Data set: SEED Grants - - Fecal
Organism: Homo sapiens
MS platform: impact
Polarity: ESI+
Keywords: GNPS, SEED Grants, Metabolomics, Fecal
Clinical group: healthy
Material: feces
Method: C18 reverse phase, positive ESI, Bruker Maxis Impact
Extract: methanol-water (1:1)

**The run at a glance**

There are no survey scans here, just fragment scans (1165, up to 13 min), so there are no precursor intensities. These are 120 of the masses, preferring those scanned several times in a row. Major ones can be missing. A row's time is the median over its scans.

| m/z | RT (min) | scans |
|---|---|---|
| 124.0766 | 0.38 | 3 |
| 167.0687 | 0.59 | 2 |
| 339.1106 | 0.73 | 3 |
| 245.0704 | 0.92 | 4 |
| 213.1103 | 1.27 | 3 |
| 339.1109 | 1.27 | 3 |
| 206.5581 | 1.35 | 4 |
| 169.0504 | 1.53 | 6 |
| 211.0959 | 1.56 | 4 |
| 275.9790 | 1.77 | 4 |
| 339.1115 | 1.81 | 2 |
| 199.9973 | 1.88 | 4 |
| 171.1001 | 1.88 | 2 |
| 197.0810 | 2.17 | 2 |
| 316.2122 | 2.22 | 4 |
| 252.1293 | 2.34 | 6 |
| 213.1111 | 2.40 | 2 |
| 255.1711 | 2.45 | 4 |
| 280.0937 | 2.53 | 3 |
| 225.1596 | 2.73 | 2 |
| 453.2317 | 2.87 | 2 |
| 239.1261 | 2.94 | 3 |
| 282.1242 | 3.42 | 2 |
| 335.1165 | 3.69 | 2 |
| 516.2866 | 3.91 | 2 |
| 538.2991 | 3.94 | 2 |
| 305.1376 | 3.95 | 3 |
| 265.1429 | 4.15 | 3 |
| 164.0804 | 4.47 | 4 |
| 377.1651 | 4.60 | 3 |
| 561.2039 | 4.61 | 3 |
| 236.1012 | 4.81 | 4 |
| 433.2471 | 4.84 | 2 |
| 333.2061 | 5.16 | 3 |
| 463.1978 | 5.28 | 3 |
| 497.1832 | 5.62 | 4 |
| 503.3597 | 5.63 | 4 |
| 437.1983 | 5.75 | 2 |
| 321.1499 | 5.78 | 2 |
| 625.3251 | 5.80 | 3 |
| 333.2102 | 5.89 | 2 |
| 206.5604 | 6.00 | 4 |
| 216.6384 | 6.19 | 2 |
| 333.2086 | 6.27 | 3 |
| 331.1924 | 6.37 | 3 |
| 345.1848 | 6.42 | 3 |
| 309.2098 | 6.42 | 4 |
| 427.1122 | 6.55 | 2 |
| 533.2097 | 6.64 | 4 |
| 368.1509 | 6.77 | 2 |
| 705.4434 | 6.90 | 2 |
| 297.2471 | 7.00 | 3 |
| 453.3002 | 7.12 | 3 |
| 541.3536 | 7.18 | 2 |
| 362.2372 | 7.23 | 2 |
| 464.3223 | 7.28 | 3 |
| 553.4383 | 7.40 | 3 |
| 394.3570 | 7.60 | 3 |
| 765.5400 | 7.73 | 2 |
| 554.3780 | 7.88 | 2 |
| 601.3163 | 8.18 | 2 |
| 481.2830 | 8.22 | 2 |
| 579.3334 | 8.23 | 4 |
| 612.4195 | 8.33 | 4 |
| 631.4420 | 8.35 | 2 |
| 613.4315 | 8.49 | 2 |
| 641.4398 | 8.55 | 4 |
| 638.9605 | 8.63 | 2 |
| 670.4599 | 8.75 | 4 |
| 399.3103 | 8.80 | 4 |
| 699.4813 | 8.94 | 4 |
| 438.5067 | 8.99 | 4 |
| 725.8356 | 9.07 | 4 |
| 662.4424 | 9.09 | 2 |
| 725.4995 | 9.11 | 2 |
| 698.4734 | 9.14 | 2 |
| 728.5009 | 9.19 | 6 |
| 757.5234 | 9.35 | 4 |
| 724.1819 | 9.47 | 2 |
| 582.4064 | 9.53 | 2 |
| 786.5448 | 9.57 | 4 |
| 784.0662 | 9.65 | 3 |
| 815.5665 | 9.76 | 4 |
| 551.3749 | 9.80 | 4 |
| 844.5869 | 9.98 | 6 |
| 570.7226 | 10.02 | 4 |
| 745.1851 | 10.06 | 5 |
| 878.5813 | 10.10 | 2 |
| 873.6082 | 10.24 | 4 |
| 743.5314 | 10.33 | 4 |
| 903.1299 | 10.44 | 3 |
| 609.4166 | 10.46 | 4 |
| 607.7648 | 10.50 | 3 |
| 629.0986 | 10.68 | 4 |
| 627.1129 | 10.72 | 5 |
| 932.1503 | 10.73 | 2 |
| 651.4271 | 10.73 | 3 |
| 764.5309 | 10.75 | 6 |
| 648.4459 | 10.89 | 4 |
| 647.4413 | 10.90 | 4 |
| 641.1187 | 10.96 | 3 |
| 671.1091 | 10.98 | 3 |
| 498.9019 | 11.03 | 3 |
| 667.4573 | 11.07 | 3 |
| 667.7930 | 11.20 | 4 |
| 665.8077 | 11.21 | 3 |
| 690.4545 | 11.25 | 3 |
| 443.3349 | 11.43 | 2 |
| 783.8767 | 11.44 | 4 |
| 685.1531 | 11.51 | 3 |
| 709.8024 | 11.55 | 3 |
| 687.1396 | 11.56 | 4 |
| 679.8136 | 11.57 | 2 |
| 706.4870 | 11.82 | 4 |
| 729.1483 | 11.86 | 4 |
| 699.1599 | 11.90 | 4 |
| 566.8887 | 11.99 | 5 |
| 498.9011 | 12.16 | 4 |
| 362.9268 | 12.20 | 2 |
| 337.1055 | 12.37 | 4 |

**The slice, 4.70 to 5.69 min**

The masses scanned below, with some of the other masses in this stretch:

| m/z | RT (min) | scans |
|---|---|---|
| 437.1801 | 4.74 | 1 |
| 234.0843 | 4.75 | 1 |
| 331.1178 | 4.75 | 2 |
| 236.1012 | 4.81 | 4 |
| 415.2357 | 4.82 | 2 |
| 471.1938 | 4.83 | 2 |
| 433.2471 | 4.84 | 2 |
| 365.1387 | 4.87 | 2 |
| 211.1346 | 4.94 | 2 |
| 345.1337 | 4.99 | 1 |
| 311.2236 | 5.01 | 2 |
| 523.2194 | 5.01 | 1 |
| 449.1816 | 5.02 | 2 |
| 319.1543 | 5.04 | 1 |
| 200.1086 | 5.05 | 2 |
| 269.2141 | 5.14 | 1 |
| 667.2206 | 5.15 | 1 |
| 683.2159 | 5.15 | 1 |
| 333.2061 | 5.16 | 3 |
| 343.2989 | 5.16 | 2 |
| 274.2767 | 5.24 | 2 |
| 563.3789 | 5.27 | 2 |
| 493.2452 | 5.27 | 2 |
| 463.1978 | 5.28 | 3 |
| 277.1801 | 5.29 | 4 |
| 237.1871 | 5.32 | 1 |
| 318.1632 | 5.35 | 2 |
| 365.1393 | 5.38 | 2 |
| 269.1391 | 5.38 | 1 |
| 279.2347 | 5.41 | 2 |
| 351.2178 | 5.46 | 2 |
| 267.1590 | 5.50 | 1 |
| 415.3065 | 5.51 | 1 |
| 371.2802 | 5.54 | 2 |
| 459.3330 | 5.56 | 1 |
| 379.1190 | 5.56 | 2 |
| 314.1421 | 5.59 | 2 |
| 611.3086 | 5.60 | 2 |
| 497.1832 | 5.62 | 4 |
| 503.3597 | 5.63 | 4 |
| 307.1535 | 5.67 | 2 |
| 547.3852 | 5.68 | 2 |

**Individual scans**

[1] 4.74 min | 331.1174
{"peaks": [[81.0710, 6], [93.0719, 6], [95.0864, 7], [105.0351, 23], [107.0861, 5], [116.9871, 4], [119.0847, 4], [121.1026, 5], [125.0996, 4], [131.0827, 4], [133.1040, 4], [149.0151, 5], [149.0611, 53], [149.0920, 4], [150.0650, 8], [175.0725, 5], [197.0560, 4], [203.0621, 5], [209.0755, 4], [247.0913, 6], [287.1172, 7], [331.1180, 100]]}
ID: Best ion formula, uncertain: C18H19O6+. Confidence 0.83.
Peak assignments:
  81.0710 C6H9+
  93.0719 C7H9+
  95.0864 C7H11+
  105.0351 C7H5O+
  107.0861 C8H11+
  119.0847 C9H11+
  121.1026 C9H13+
  149.0611 C9H9O2+
  331.1180 C18H19O6+ precursor

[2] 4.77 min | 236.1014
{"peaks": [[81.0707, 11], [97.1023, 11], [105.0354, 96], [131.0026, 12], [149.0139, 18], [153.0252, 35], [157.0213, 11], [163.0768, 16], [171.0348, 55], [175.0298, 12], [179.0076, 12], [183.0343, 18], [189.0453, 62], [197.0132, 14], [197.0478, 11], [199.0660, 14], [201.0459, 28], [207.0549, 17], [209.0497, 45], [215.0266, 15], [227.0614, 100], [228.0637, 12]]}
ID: By mass alone: 97.1023 C7H13+, 81.0707 C6H9+.

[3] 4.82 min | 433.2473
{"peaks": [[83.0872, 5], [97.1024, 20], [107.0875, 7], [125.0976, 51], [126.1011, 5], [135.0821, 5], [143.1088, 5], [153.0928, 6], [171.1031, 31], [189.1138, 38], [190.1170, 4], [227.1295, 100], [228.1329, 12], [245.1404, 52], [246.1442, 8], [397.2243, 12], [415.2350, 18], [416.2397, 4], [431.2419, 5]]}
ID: Probably not a sample metabolite as such: magnesium adduct ion, MgC18H39N3O5S+. Confidence 0.54.

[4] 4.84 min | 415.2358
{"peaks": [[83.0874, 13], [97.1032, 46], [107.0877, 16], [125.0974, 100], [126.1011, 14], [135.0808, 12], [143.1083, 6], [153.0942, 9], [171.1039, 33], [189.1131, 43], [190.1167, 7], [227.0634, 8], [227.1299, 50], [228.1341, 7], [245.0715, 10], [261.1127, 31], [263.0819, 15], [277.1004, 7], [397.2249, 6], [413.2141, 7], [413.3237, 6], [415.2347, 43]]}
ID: Best ion formula, uncertain: C21H35O8+. Confidence 0.67.
Peak assignments:
  83.0874 C6H11+
  97.1032 C7H13+
  125.0974 C8H13O+
  135.0808 C9H11O+
  143.1083 C8H15O2+
  171.1039 C9H15O3+
  189.1131 C9H17O4+
  227.1299 C12H19O4+
  397.2249 C21H33O7+
  415.2347 C21H35O8+ precursor

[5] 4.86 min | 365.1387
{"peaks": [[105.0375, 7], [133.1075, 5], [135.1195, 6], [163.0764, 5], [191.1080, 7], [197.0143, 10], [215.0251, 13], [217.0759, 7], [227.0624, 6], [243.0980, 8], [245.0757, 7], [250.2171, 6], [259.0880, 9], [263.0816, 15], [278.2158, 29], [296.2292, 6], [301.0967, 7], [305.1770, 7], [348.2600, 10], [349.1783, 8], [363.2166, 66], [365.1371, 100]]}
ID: Best ion formula, uncertain: C20H22NaO5+. Another ion of the same compound would help confirm this.

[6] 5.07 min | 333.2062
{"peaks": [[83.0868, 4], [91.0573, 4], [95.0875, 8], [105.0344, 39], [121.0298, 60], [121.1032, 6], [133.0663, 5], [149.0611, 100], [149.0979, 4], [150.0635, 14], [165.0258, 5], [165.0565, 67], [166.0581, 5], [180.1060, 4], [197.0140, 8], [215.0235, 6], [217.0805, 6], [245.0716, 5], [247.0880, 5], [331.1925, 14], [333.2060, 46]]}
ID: Best ion formula, uncertain: C18H30NaO4+. Another ion of the same compound would help confirm this. Confidence 0.57.
Peak assignments:
  83.0868 C6H11+
  95.0875 C7H11+
  105.0344 C7H5O+
  121.0298 C7H5O2+
  121.1032 C9H13+
  133.0663 C9H9O+
  149.0611 C9H9O2+
  149.0979 C10H13O+
  165.0565 C9H9O3+
  333.2060 C18H30NaO4+ precursor

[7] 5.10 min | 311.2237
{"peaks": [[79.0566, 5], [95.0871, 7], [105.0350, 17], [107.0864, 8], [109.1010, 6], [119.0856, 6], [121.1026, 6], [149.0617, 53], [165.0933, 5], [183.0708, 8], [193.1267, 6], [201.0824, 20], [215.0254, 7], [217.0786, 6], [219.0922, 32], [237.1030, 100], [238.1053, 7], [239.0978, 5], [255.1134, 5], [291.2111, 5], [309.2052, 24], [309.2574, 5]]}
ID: Best ion formula, uncertain: C18H31O4+. A better scan would help confirm this. Some main peaks are unassigned, so the spectrum may be mixed.

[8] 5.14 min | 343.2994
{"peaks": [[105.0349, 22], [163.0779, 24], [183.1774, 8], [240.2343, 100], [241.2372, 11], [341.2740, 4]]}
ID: Best ion formula, uncertain: C19H39N2O3+. A better scan would help confirm this. Confidence 0.84.
Peak assignments:
  105.0349 C7H5O+
  240.2343 C15H30NO+

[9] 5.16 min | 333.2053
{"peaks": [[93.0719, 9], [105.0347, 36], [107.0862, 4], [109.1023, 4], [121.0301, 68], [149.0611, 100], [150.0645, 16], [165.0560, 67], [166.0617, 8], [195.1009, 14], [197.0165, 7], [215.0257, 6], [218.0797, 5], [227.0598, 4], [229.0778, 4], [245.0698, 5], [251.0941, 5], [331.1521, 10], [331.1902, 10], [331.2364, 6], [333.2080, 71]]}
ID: Formula candidates: C20H29O4+, score 0.56. The first would be C20H28O4 as [M+H]+. Assuming C20H29O4+: assigned ions: 195.1009 C11H15O3+, 165.0560 C9H9O3+, 149.0611 C9H9O2+, 121.0301 C7H5O2+, 109.1023 C8H13+, 107.0862 C8H11+, 105.0347 C7H5O+, 93.0719 C7H9+.

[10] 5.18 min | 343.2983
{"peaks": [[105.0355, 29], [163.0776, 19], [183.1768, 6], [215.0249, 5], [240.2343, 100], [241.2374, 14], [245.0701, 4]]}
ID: Composition C19H39N2O3+; not identified further. Confidence 1.00.
Peak assignments:
  105.0355 C7H5O+
  163.0776 C10H11O2+
  183.1768 C12H23O+
  240.2343 C15H30NO+

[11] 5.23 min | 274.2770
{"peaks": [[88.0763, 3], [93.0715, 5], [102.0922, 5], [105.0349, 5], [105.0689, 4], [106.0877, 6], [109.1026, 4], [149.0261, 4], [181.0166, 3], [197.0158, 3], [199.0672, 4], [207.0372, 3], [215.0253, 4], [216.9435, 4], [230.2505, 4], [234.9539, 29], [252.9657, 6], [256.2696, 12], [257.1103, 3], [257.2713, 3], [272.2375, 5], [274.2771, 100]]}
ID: Best ion formula, uncertain: C16H36NO2+. A better scan would help confirm this.

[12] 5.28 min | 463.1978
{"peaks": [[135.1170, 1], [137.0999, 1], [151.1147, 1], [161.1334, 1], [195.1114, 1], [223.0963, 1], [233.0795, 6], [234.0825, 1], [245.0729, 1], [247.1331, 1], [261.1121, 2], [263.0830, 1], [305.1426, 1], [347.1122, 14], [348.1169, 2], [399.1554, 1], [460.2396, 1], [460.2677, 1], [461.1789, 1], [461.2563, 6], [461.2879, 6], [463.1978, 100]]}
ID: C22H32NaO9+; most likely C22H32O9 as [M+Na]+. No structure assigned. A better scan would help confirm this. Confidence 0.80.
Peak assignments:
  135.1170 C10H15+
  161.1334 C12H17+
  305.1426 C17H21O5+
  347.1122 C16H20NaO7+
  463.1978 C22H32NaO9+ precursor

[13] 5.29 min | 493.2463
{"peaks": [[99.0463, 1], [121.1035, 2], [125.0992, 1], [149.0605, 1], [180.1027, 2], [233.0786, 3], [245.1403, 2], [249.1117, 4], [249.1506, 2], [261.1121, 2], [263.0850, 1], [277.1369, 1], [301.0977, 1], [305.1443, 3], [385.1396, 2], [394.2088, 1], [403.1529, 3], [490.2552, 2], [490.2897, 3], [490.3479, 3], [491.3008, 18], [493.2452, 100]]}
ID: Best ion formula, uncertain: C24H38NaO9+. Another ion of the same compound would help confirm this.

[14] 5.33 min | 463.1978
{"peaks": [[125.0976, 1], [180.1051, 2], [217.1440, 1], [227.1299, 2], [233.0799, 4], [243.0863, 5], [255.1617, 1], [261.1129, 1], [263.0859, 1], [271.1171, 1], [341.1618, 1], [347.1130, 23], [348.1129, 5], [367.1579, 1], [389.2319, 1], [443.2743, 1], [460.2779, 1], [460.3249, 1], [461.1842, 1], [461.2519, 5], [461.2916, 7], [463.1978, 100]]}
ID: Best ion formula, uncertain: C22H32NaO9+. Confidence 0.62.
Peak assignments:
  125.0976 C8H13O+
  217.1440 C11H21O4+
  227.1299 C12H19O4+
  255.1617 C14H23O4+
  347.1130 C16H20NaO7+
  367.1579 C22H23O5+
  463.1978 C22H32NaO9+ precursor

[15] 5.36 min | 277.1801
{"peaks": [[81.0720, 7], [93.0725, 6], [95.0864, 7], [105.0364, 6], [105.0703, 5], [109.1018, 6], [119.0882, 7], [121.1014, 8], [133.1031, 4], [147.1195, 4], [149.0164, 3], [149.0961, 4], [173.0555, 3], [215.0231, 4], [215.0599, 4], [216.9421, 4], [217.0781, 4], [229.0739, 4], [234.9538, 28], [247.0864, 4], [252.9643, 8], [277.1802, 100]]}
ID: By mass alone: 95.0864 C7H11+.

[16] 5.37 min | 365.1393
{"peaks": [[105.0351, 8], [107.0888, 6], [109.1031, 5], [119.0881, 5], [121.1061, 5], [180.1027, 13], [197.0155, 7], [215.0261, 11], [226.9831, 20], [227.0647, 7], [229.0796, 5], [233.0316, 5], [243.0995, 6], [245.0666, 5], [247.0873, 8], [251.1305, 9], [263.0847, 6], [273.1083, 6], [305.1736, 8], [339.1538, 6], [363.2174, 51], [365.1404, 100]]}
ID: Best ion formula, uncertain: C20H22NaO5+. Another ion of the same compound would help confirm this.

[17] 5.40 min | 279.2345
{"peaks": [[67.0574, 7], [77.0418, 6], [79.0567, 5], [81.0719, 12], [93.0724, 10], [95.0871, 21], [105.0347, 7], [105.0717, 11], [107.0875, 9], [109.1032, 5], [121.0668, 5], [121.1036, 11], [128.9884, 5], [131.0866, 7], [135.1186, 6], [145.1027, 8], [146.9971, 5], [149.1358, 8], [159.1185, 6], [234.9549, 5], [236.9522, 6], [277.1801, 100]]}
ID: Composition C18H31O2+; not identified further. A better scan would help confirm this. Some main peaks are unassigned, so the spectrum may be mixed.

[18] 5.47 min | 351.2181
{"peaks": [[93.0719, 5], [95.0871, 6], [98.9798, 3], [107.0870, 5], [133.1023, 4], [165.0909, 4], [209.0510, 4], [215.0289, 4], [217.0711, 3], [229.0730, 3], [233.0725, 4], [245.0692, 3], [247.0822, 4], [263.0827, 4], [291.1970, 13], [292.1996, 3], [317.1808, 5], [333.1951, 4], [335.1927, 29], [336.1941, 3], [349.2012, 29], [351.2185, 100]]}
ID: Best ion formula, uncertain: C20H31O5+.

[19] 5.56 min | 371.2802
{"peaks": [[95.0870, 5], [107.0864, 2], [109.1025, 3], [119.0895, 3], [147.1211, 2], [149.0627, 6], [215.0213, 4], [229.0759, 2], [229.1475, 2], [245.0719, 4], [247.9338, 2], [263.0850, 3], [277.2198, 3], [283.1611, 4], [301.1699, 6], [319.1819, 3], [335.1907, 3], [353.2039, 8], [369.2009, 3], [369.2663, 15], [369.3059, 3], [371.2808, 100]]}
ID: By mass alone: 109.1025 C8H13+, 107.0864 C8H11+, 95.0870 C7H11+.

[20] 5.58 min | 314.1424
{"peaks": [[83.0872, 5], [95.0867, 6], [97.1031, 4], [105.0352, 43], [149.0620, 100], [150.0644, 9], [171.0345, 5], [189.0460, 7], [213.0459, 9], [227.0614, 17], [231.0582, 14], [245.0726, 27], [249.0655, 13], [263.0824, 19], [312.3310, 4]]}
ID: Best ion formula, uncertain: C18H20NO4+. A better scan would help confirm this. Some main peaks are unassigned, so the spectrum may be mixed.

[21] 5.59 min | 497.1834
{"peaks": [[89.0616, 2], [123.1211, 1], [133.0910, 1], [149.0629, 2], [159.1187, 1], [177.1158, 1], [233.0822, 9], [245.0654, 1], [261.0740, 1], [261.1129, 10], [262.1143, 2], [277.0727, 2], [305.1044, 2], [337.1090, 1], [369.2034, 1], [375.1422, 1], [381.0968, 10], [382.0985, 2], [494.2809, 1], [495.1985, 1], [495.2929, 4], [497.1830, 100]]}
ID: C25H30NaO9+; most likely C25H30O9 as [M+Na]+. No structure assigned. Confidence 0.86. Likely class: Benzene and substituted derivatives. A better scan would help confirm this.
Peak assignments:
  89.0616 C4H9O2+
  159.1187 C12H15+
  233.0822 C13H13O4+
  277.0727 C14H13O6+
  305.1044 C16H17O6+
  381.0968 C19H18NaO7+
  497.1830 C25H30NaO9+ precursor

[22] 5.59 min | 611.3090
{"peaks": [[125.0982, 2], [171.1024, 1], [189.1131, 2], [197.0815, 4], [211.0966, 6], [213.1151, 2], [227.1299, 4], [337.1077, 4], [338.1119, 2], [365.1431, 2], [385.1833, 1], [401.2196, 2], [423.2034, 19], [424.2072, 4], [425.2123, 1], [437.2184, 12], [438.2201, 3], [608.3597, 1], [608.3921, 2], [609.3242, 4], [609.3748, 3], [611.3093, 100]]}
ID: Best ion formula, uncertain: C29H48NaO12+.
Peak assignments:
  125.0982 C8H13O+
  171.1024 C9H15O3+
  189.1131 C9H17O4+
  197.0815 C10H13O4+
  227.1299 C12H19O4+
  337.1077 C11H22NaO10+
  611.3093 C29H48NaO12+ precursor

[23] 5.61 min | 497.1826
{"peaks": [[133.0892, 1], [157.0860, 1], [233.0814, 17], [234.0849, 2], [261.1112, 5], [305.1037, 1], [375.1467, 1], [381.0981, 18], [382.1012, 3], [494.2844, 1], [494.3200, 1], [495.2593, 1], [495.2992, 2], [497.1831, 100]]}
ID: C25H30NaO9+; most likely C25H30O9 as [M+Na]+. No structure assigned. Confidence 0.91. Likely class: Benzene and substituted derivatives.
Peak assignments:
  157.0860 C8H13O3+
  375.1467 C20H23O7+
  381.0981 C19H18NaO7+
  497.1831 C25H30NaO9+ precursor

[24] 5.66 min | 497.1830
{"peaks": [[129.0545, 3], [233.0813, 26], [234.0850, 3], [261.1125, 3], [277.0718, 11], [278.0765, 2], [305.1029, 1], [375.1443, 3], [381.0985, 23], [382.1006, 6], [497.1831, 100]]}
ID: C25H30NaO9+; most likely C25H30O9 as [M+Na]+. No structure assigned. Confidence 0.81. Likely class: Benzene and substituted derivatives. A better scan would help confirm this.
Peak assignments:
  129.0545 C6H9O3+
  381.0985 C19H18NaO7+
  497.1831 C25H30NaO9+ precursor

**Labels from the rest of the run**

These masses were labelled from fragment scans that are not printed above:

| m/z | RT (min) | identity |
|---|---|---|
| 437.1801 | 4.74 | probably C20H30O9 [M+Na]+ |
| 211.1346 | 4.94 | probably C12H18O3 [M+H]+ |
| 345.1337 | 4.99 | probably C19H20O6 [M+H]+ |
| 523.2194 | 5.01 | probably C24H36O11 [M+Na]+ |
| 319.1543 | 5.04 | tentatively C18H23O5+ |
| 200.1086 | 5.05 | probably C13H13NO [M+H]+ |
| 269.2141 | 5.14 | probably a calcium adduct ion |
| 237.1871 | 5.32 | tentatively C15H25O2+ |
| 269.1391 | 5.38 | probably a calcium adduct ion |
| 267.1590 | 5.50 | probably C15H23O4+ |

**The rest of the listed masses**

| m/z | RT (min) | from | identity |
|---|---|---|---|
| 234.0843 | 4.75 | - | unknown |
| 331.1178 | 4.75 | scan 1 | tentatively C18H19O6+ |
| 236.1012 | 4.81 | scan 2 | unknown |
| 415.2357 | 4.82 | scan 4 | tentatively C21H35O8+ |
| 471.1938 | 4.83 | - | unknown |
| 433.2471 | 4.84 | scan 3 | probably a magnesium adduct ion |
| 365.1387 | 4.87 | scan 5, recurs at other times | tentatively C20H22NaO5+ (perhaps background, or a peak's tail) |
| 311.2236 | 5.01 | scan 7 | tentatively C18H31O4+ (the spectrum may be mixed) |
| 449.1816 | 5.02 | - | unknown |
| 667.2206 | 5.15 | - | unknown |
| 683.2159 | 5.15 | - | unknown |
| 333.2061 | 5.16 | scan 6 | tentatively C18H30NaO4+ |
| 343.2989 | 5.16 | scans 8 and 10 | tentatively C19H39N2O3+ |
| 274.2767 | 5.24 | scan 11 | tentatively C16H36NO2+ |
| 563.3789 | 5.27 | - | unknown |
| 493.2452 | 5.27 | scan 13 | tentatively C24H38NaO9+ |
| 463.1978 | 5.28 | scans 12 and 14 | probably C22H32O9 [M+Na]+ |
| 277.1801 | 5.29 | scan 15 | unknown |
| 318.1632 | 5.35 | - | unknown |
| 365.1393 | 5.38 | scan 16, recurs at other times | tentatively C20H22NaO5+ (perhaps background, or a peak's tail) |
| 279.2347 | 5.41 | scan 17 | probably C18H31O2+ (the spectrum may be mixed) |
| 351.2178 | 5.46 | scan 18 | tentatively C20H31O5+ |
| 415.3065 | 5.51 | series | probably an ethoxylated polymer, in a series with steps of C2H4O |
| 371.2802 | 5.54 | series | probably an ethoxylated polymer, in a series with steps of C2H4O |
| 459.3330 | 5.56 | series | probably an ethoxylated polymer, in a series with steps of C2H4O |
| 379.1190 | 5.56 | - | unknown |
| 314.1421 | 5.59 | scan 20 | tentatively C18H20NO4+ (the spectrum may be mixed) |
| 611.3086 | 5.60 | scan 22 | tentatively C29H48NaO12+ |
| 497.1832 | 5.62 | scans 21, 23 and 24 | probably C25H30O9 [M+Na]+ |
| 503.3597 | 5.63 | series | probably an ethoxylated polymer, in a series with steps of C2H4O |
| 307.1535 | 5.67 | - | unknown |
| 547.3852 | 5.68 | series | probably an ethoxylated polymer, in a series with steps of C2H4O |